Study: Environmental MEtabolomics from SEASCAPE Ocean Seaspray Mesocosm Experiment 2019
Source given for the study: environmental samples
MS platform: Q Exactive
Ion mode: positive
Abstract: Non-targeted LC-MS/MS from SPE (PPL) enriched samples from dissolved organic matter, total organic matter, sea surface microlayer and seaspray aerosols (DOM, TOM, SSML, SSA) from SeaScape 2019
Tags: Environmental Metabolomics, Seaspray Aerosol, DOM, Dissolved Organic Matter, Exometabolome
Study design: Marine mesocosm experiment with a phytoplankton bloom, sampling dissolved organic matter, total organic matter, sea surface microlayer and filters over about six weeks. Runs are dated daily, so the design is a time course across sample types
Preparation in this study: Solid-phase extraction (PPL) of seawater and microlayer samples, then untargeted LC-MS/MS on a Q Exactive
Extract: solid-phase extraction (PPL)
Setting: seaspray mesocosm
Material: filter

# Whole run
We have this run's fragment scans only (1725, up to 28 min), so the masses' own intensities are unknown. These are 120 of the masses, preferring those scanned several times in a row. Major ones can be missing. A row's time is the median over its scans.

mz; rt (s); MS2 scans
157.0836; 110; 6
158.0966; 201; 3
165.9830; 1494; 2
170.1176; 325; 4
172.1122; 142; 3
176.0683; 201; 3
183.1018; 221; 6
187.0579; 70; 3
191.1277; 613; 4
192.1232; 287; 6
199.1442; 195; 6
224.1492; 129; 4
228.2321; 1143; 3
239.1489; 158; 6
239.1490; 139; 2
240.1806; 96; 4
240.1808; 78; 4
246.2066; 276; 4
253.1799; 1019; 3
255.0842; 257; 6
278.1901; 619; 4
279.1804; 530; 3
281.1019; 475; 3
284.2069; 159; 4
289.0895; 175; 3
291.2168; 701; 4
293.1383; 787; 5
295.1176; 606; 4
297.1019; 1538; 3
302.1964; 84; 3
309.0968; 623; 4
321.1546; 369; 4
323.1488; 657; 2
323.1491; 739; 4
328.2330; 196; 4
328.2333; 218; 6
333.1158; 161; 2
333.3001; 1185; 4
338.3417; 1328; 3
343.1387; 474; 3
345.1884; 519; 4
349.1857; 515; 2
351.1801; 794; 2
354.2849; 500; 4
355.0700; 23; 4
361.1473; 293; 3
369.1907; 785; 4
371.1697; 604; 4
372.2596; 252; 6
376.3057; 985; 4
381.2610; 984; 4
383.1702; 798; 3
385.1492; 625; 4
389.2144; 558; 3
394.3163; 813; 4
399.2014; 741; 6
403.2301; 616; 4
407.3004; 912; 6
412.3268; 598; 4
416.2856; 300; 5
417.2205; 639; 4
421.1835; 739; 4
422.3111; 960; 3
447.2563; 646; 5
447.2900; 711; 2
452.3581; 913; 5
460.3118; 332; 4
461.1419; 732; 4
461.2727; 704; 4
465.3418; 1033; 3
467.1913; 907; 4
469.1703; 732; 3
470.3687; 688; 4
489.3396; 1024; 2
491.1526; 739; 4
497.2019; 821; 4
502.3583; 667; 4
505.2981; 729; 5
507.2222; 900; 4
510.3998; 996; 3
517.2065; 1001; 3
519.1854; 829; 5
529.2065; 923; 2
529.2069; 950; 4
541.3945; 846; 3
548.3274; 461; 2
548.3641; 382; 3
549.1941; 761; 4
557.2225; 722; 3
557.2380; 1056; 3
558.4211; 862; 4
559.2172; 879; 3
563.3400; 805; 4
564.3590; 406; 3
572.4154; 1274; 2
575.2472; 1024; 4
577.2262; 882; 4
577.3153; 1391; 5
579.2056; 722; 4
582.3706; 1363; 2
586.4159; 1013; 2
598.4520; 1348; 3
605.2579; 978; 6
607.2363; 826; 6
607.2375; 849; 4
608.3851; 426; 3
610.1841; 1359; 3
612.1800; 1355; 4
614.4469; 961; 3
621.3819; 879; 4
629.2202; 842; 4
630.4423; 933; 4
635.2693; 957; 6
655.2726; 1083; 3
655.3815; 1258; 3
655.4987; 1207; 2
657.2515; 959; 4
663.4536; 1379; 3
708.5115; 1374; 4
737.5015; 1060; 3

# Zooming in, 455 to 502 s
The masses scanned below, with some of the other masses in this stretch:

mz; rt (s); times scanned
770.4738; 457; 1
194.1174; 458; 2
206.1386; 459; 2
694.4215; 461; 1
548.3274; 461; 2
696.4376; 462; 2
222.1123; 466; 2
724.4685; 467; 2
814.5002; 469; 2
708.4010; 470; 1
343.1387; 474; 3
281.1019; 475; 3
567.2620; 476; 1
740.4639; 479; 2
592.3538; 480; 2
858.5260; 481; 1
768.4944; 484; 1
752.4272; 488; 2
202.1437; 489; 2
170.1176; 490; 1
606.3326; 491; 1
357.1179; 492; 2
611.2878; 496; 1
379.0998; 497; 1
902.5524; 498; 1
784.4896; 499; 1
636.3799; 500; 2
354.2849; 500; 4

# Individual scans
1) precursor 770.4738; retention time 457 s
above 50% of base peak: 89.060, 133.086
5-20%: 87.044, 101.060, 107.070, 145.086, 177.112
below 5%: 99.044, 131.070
Ion C33H72NO18+, likely [M+NH4]+ of C33H68O18; structure open.
Fragment ions: m/z 177.112 C8H17O4+; m/z 145.086 C7H13O3+; m/z 133.086 C6H13O3+; m/z 107.070 C4H11O3+; m/z 101.060 C5H9O2+; m/z 89.060 C4H9O2+; m/z 87.044 C4H7O2+
Structure candidates for C33H68O18 [M+NH4]+, most likely first: OCCOCCOCCOCCOCCOCC(COCCOCCOCCOCCOCCO)OCCOCCOCCOCCOCCO, p=13%; not listed, p=87%

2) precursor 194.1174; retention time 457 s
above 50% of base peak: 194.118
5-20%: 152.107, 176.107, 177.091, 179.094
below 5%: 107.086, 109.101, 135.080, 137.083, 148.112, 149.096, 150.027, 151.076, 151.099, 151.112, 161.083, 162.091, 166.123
Ion C11H16NO2+, likely [M+H]+ of C11H15NO2; structure open.
Fragment ions: m/z 194.118 C11H16NO2+ (precursor); m/z 179.094 C10H13NO2+•; m/z 177.091 C11H13O2+ (NH3 lost); m/z 176.107 C11H14NO+ (H2O lost); m/z 166.123 C10H16NO+ (CO lost); m/z 162.091 C10H12NO+ (CH4O lost); m/z 152.107 C9H14NO+ (C2H2O lost); m/z 151.099 C9H13NO+•; m/z 149.096 C10H13O+ (CH3NO lost); m/z 109.101 C8H13+ (C3H3NO2 lost); m/z 107.086 C8H11+ (C3H5NO2 lost)

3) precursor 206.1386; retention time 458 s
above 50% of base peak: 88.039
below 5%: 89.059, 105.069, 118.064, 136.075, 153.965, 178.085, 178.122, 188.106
Ion C9H20NO4+, likely [M+H]+ of C9H19NO4; structure open.
Fragment ions: m/z 88.039 C3H6NO2+ (C6H14O2 lost)

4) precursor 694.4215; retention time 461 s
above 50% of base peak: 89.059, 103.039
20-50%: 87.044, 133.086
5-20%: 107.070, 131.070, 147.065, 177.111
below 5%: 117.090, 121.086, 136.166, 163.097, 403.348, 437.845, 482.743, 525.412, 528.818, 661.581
Ion C30H64NO16+, likely [M+NH4]+ of C30H60O16; structure open.
Fragment ions: m/z 177.111 C8H17O4+; m/z 147.065 C6H11O4+; m/z 133.086 C6H13O3+; m/z 131.070 C6H11O3+; m/z 107.070 C4H11O3+; m/z 103.039 C4H7O3+; m/z 89.059 C4H9O2+; m/z 87.044 C4H7O2+
Structure candidates for C30H60O16 [M+NH4]+, most likely first: CCOC(=O)COCCOCCOCCOCCOCCOCCOCCOCCOCCOCCOCCOCCOCCO (in silico), p=11%; COCCOCCOCCOCCOCCOCCOCCOCCOCCOCCOCCOCCOCCOCC(=O)OC, p=4%; not listed, p=85%

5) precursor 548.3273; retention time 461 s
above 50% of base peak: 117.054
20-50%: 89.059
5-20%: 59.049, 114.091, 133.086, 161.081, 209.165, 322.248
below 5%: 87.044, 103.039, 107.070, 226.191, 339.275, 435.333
Tentatively COC(=O)COCCOCCOCCOCCOCCOCCOCCOCCOCCOCCO or a related isomer (C23H46O13, [M+NH4]+).
Fragment ions: m/z 161.081 C7H13O4+; m/z 133.086 C6H13O3+; m/z 117.054 C5H9O3+; m/z 89.059 C4H9O2+; m/z 87.044 C4H7O2+; m/z 59.049 C3H7O+
Structure candidates for C23H46O13 [M+NH4]+, most likely first: COC(=O)COCCOCCOCCOCCOCCOCCOCCOCCOCCOCCO, p=38%; O=C(O)CCOCCOCCOCCOCCOCCOCCOCCOCCOCCOCCO, p=5%; not listed, p=57%

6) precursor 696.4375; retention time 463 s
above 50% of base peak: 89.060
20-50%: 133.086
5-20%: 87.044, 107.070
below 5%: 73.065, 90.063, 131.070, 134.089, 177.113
[M+NH4]+ of C30H62O16, probably HO-PEG15-OH, OCCOCCOCCOCCOCCOCCOCCOCCOCCOCCOCCOCCOCCOCCOCCO. Likely class: Organooxygen compounds.
Fragment ions: m/z 177.113 C8H17O4+ (*CCOCCOCCOCCO); m/z 133.086 C6H13O3+ (*CCOCCOCCO); m/z 107.070 C4H11O3+ (*OCCOCCO); m/z 89.060 C4H9O2+ (*CCOCCO); m/z 87.044 C4H7O2+
Structure candidates for C30H62O16 [M+NH4]+, most likely first: HO-PEG15-OH, OCCOCCOCCOCCOCCOCCOCCOCCOCCOCCOCCOCCOCCOCCOCCO, p=89%; not listed, p=11%

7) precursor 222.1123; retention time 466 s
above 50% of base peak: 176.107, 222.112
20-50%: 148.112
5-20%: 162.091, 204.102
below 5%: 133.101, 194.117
Ion C12H16NO3+, likely [M+H]+ of C12H15NO3; structure open.
Fragment ions: m/z 222.112 C12H16NO3+ (precursor); m/z 204.102 C12H14NO2+ (H2O lost); m/z 176.107 C11H14NO+ (CH2O2 lost); m/z 162.091 C10H12NO+ (C2H4O2 lost); m/z 148.112 C10H14N+ (C2H2O3 lost); m/z 133.101 C10H13+ (C2H3NO3 lost)

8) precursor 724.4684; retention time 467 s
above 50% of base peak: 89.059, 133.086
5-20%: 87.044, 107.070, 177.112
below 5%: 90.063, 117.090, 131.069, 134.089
Ion formula probably C32H70NO16+.
Fragment ions: m/z 177.112 C8H17O4+; m/z 133.086 C6H13O3+; m/z 107.070 C4H11O3+; m/z 89.059 C4H9O2+; m/z 87.044 C4H7O2+
Structure candidates for C32H66O16 [M+NH4]+, most likely first: OCCOCCOCCOCCOCCOCCOCCOCCCCOCCOCCOCCOCCOCCOCCOCCO (in silico), p=11%; CCOCCOCCOCCOCCOCCOCCOCCOCCOCCOCCOCCOCCOCCOCCOCCO, p=4%; not listed, p=85%

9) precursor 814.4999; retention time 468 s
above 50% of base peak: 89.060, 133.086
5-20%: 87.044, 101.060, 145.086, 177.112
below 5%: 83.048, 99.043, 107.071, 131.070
Ion C35H76NO19+, likely [M+NH4]+ of C35H72O19; structure open.
Fragment ions: m/z 177.112 C8H17O4+; m/z 145.086 C7H13O3+; m/z 133.086 C6H13O3+; m/z 131.070 C6H11O3+; m/z 107.071 C4H11O3+; m/z 101.060 C5H9O2+; m/z 89.060 C4H9O2+; m/z 87.044 C4H7O2+
Structure candidates for C35H72O19 [M+NH4]+, most likely first: OCCOCCOCCOCCOCCOCCOCCOCCOCCOCCOCCOCCOCCOCCOCCOCCOCC(O)CO (in silico), p=8%; OCCOCCOCCOCCOCC(COCCOCCOCCO)(COCCOCCOCCOCCO)COCCOCCOCCOCCO, p=5%; not listed, p=87%

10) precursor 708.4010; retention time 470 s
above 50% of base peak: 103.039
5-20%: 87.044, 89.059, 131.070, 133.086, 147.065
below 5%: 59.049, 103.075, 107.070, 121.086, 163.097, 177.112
Ion C30H62NO17+, likely [M+NH4]+ of C30H58O17; structure open. Likely class: Carboxylic acids and derivatives.
Fragment ions: m/z 147.065 C6H11O4+; m/z 133.086 C6H13O3+; m/z 131.070 C6H11O3+; m/z 103.075 C5H11O2+; m/z 103.039 C4H7O3+; m/z 89.059 C4H9O2+; m/z 87.044 C4H7O2+
Structure candidates for C30H58O17 [M+NH4]+, most likely first: COC(=O)CCOCCOCCOCCOCCOCCOCCOCCOCCOCCOCCOCCOCCOCC(=O)O, p=30%; COC(=O)COCCOCCOCCOCCOCCOCCOCCOCCOCCOCCOCCOCCOCC(=O)OC, p=9%; CC(=O)OCCOCCOCCOCCOCCOCCOCCOCCOCCOCCOCCOCCOCCOCC(=O)O (in silico), p=6%; not listed, p=55%

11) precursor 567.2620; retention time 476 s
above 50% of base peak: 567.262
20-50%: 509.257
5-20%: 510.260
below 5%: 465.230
Tentatively COC(=O)COCCOCCOCCOCCOCCOCCOCCOCCOCCOCC(=O)O (C23H44O14, [M+Na]+).
Fragment ions: m/z 567.262 C23H44NaO14+ (precursor); m/z 509.257 C21H42NaO12+ (C2H2O2 lost)
Structure candidates for C23H44O14 [M+Na]+, most likely first: COC(=O)COCCOCCOCCOCCOCCOCCOCCOCCOCCOCC(=O)O, p=51%; not listed, p=49%

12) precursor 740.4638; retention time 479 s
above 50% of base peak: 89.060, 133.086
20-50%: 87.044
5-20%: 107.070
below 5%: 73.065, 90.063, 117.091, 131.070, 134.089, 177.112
[M+NH4]+ of C32H66O17, probably HO-PEG16-OH, OCCOCCOCCOCCOCCOCCOCCOCCOCCOCCOCCOCCOCCOCCOCCOCCO.
Fragment ions: m/z 177.112 C8H17O4+ (*CCOCCOCCOCCO); m/z 133.086 C6H13O3+ (*CCOCCOCCO); m/z 107.070 C4H11O3+ (*OCCOCCO); m/z 89.060 C4H9O2+ (*CCOCCO); m/z 87.044 C4H7O2+
Structure candidates for C32H66O17 [M+NH4]+, most likely first: HO-PEG16-OH, OCCOCCOCCOCCOCCOCCOCCOCCOCCOCCOCCOCCOCCOCCOCCOCCO, p=84%; not listed, p=16%

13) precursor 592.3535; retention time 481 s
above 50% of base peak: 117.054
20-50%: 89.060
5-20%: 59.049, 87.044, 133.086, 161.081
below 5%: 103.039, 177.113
[M+NH4]+ of C25H50O14, probably COC(=O)COCCOCCOCCOCCOCCOCCOCCOCCOCCOCCOCCO. Likely class: Carboxylic acids and derivatives.
Fragment ions: m/z 161.081 C7H13O4+; m/z 133.086 C6H13O3+ (*CCOCCOCCO); m/z 117.054 C5H9O3+; m/z 89.060 C4H9O2+ (*CCOCCO); m/z 87.044 C4H7O2+; m/z 59.049 C3H7O+
Structure candidates for C25H50O14 [M+NH4]+, most likely first: COC(=O)COCCOCCOCCOCCOCCOCCOCCOCCOCCOCCOCCO, p=73%; not listed, p=27%

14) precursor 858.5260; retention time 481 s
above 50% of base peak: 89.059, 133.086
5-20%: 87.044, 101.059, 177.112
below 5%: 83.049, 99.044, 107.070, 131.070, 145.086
Ion formula probably C37H80NO20+.
Fragment ions: m/z 177.112 C8H17O4+; m/z 145.086 C7H13O3+; m/z 133.086 C6H13O3+; m/z 107.070 C4H11O3+; m/z 101.059 C5H9O2+; m/z 89.059 C4H9O2+; m/z 87.044 C4H7O2+

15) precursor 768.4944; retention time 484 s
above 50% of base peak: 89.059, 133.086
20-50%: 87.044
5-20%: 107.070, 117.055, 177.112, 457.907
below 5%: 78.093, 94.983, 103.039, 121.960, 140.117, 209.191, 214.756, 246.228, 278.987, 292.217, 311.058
Ion C34H74NO17+, likely [M+NH4]+ of C34H70O17; structure open. Likely class: Organooxygen compounds.
Fragment ions: m/z 209.191 C14H25O+; m/z 177.112 C8H17O4+; m/z 133.086 C6H13O3+; m/z 117.055 C5H9O3+; m/z 107.070 C4H11O3+; m/z 103.039 C4H7O3+; m/z 89.059 C4H9O2+; m/z 87.044 C4H7O2+
Structure candidates for C34H70O17 [M+NH4]+, most likely first: CCOCCOCCOCCOCCOCCOCCOCCOCCOCCOCCOCCOCCOCCOCCOCCOCCO (in silico), p=14%; not listed, p=86%

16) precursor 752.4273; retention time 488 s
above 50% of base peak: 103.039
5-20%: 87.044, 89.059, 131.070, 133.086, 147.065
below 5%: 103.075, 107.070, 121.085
Ion formula probably C32H66NO18+.
Fragment ions: m/z 147.065 C6H11O4+; m/z 133.086 C6H13O3+; m/z 131.070 C6H11O3+; m/z 103.039 C4H7O3+; m/z 89.059 C4H9O2+; m/z 87.044 C4H7O2+
Structure candidates for C32H62O18 [M+NH4]+, most likely first: COC(=O)CCOCCOCCOCCOCCOCCOCCOCCOCCOCCOCCOCCOCCOCCOCC(=O)O (in silico), p=7%; COC(=O)COCCOCCOCCOCCOCCOCCOCCOCCOCCOCCOCCOCCOCCOCC(=O)OC, p=5%; CC(=O)OCCOCCOCCOCCOCCOCCOCCOCCOCCOCCOCCOCCOCCOCCOCC(=O)O (in silico), p=4%; not listed, p=84%

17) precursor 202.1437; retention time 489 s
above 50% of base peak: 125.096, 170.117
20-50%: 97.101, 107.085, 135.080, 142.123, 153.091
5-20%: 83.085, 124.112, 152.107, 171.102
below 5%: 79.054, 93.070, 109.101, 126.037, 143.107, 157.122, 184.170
Ion C10H20NO3+, likely [M+H]+ of C10H19NO3; structure open. Likely class: Fatty Acyls.
Fragment ions: m/z 171.102 C9H15O3+ (CH5N lost); m/z 170.117 C9H16NO2+ (CH4O lost); m/z 157.122 C9H17O2+ (CH3NO lost); m/z 153.091 C9H13O2+; m/z 152.107 C9H14NO+; m/z 142.123 C8H16NO+ (C2H4O2 lost); m/z 135.080 C9H11O+; m/z 125.096 C8H13O+ (C2H7NO2 lost); m/z 124.112 C8H14N+ (C2H6O3 lost); m/z 107.085 C8H11+; m/z 97.101 C7H13+ (C3H7NO3 lost); m/z 93.070 C7H9+; m/z 83.085 C6H11+ (C4H9NO3 lost)
Structure candidates for C10H19NO3 [M+H]+, most likely first: methyl 9-amino-9-oxononanoate, COC(=O)CCCCCCCC(N)=O, p=42%; 10-amino-10-oxodecanoic acid, NC(=O)CCCCCCCCC(=O)O, p=3%; 8-amino-3,6-dimethyl-8-oxooctanoic acid, CC(CCC(C)CC(=O)O)CC(N)=O, p=3%; not listed, p=52%

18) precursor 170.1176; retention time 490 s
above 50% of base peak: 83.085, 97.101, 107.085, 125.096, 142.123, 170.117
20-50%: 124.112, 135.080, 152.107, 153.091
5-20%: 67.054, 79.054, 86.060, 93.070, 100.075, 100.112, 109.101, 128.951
Ion formula C9H16NO2+; adduct and structure open. Possibly formed in the source.
Fragment ions: m/z 170.117 C9H16NO2+ (precursor); m/z 153.091 C9H13O2+ (NH3 lost); m/z 152.107 C9H14NO+ (H2O lost); m/z 142.123 C8H16NO+ (CO lost); m/z 135.080 C9H11O+ (H2O + NH3 lost); m/z 125.096 C8H13O+ (CH3NO lost); m/z 124.112 C8H14N+ (CH2O2 lost); m/z 109.101 C8H13+ (CH3NO2 lost); m/z 107.085 C8H11+ (CH5NO2 lost); m/z 100.112 C6H14N+ (C3H2O2 lost); m/z 100.075 C5H10NO+ (C4H6O lost); m/z 97.101 C7H13+ (C2H3NO2 lost); m/z 93.070 C7H9+ (C2H7NO2 lost); m/z 86.060 C4H8NO+ (C5H8O lost); m/z 83.085 C6H11+ (C3H5NO2 lost); m/z 79.054 C6H7+ (C3H9NO2 lost); m/z 67.054 C5H7+ (C4H9NO2 lost)

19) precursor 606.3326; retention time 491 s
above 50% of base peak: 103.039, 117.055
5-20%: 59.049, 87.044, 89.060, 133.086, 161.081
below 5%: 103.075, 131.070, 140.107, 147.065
[M+NH4]+ of C25H48O15, probably COC(=O)COCCOCCOCCOCCOCCOCCOCCOCCOCCOCCOCC(=O)O.
Fragment ions: m/z 161.081 C7H13O4+ (*CCOCCOCC(=O)OC); m/z 133.086 C6H13O3+; m/z 117.055 C5H9O3+ (*CCOCC(=O)OC); m/z 103.039 C4H7O3+; m/z 89.060 C4H9O2+; m/z 87.044 C4H7O2+; m/z 59.049 C3H7O+
Structure candidates for C25H48O15 [M+NH4]+, most likely first: COC(=O)COCCOCCOCCOCCOCCOCCOCCOCCOCCOCCOCC(=O)O, p=71%; not listed, p=29%

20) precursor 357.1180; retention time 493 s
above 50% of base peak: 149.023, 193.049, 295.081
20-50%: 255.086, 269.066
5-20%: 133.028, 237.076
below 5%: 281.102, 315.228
Ion C16H21O9+, likely [M+H]+ of C16H20O9; structure open.
Fragment ions: m/z 295.081 C14H15O7+ (C2H6O2 lost); m/z 281.102 C14H17O6+ (C2H4O3 lost); m/z 269.066 C12H13O7+ (C4H8O2 lost); m/z 255.086 C12H15O6+ (C4H6O3 lost); m/z 237.076 C12H13O5+ (C4H8O4 lost); m/z 193.049 C10H9O4+ (C6H12O5 lost); m/z 149.023 C8H5O3+; m/z 133.028 C8H5O2+

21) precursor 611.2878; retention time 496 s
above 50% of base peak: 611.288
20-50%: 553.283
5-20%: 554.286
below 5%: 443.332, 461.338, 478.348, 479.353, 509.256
Tentatively COC(=O)COCCOCCOCCOCCOCCOCCOCCOCCOCCOCCOCC(=O)O (C25H48O15, [M+Na]+). Another ion of the same compound would help confirm this.
Fragment ions: m/z 611.288 C25H48NaO15+ (precursor); m/z 553.283 C23H46NaO13+ (C2H2O2 lost)

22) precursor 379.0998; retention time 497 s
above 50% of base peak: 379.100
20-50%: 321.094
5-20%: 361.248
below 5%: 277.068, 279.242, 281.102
Appears at about the same time as scan 20, and together they fit one molecule, C16H20O9, as [M+H]+ there and [M+Na]+ here. That would make the ion C16H20NaO9+.
Fragment ions: m/z 379.100 C16H20NaO9+ (precursor); m/z 321.094 C14H18NaO7+ (C2H2O2 lost)

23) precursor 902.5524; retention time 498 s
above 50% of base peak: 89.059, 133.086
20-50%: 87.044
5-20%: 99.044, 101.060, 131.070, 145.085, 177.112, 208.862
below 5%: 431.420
Ion formula probably C39H84NO21+.
Fragment ions: m/z 177.112 C8H17O4+; m/z 145.085 C7H13O3+; m/z 133.086 C6H13O3+; m/z 131.070 C6H11O3+; m/z 101.060 C5H9O2+; m/z 99.044 C5H7O2+; m/z 89.059 C4H9O2+; m/z 87.044 C4H7O2+

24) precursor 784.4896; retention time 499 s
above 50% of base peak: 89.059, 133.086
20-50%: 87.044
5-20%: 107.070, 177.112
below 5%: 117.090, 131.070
[M+NH4]+ of C34H70O18, probably HO-PEG17-OH, OCCOCCOCCOCCOCCOCCOCCOCCOCCOCCOCCOCCOCCOCCOCCOCCOCCO. Likely class: Organooxygen compounds.
Fragment ions: m/z 177.112 C8H17O4+ (*CCOCCOCCOCCO); m/z 133.086 C6H13O3+ (*CCOCCOCCO); m/z 107.070 C4H11O3+ (*OCCOCCO); m/z 89.059 C4H9O2+ (*CCOCCO); m/z 87.044 C4H7O2+
Structure candidates for C34H70O18 [M+NH4]+, most likely first: HO-PEG17-OH, OCCOCCOCCOCCOCCOCCOCCOCCOCCOCCOCCOCCOCCOCCOCCOCCOCCO, p=86%; not listed, p=14%

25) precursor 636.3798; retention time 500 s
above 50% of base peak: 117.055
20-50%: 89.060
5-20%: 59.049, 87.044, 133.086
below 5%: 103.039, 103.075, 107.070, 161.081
[M+NH4]+ of C27H54O15, probably COC(=O)COCCOCCOCCOCCOCCOCCOCCOCCOCCOCCOCCOCCO.
Fragment ions: m/z 161.081 C7H13O4+; m/z 133.086 C6H13O3+ (*CCOCCOCCO); m/z 117.055 C5H9O3+; m/z 89.060 C4H9O2+ (*CCOCCO); m/z 87.044 C4H7O2+; m/z 59.049 C3H7O+
Structure candidates for C27H54O15 [M+NH4]+, most likely first: COC(=O)COCCOCCOCCOCCOCCOCCOCCOCCOCCOCCOCCOCCO, p=74%; O=C(O)CCOCCOCCOCCOCCOCCOCCOCCOCCOCCOCCOCCOCCO, p=6%; not listed, p=20%

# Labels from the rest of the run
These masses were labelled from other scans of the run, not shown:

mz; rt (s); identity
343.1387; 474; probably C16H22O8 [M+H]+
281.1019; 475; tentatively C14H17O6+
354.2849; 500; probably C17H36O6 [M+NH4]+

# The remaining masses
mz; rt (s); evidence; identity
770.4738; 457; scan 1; probably C33H68O18 [M+NH4]+, in a PEG-type series, so probably a contaminant
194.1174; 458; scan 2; probably C11H15NO2 [M+H]+
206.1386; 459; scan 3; probably C9H19NO4 [M+H]+
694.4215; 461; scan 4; probably C30H60O16 [M+NH4]+
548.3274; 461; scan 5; tentatively COC(=O)COCCOCCOCCOCCOCCOCCOCCOCCOCCOCCO or an isomer, C23H46O13 [M+NH4]+, usually a lab contaminant
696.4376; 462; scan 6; likely HO-PEG15-OH, C30H62O16 [M+NH4]+, usually a lab contaminant
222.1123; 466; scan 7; probably C12H15NO3 [M+H]+
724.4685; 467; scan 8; tentatively C32H70NO16+, in a PEG-type series, so probably a contaminant
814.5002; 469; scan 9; probably C35H72O19 [M+NH4]+, in a PEG-type series, so probably a contaminant
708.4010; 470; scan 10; probably C30H58O17 [M+NH4]+
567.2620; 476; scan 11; tentatively COC(=O)COCCOCCOCCOCCOCCOCCOCCOCCOCCOCC(=O)O, C23H44O14 [M+Na]+, usually a lab contaminant
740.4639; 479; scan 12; likely HO-PEG16-OH, C32H66O17 [M+NH4]+, usually a lab contaminant
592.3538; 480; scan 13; likely COC(=O)COCCOCCOCCOCCOCCOCCOCCOCCOCCOCCOCCO, C25H50O14 [M+NH4]+, usually a lab contaminant
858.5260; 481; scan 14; tentatively C37H80NO20+, in a PEG-type series, so probably a contaminant
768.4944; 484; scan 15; probably C34H70O17 [M+NH4]+, in a PEG-type series, so probably a contaminant
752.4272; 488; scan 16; tentatively C32H66NO18+
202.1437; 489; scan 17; probably C10H19NO3 [M+H]+
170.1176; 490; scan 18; C9H16NO2+
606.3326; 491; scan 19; likely COC(=O)COCCOCCOCCOCCOCCOCCOCCOCCOCCOCCOCC(=O)O, C25H48O15 [M+NH4]+, usually a lab contaminant
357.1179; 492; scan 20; probably C16H20O9 [M+H]+
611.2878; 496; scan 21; tentatively COC(=O)COCCOCCOCCOCCOCCOCCOCCOCCOCCOCCOCC(=O)O, C25H48O15 [M+Na]+, usually a lab contaminant
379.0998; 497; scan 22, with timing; probably [M+Na]+ of the molecule that gives 357.1179 (C16H20O9)
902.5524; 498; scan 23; tentatively C39H84NO21+, in a PEG-type series, so probably a contaminant
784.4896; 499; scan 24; likely HO-PEG17-OH, C34H70O18 [M+NH4]+, usually a lab contaminant
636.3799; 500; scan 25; likely COC(=O)COCCOCCOCCOCCOCCOCCOCCOCCOCCOCCOCCOCCO, C27H54O15 [M+NH4]+, usually a lab contaminant

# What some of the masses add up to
- At 492 s, 2 masses probably come from one molecule, C16H20O9: 357.1179 [M+H]+ and 379.0998 [M+Na]+.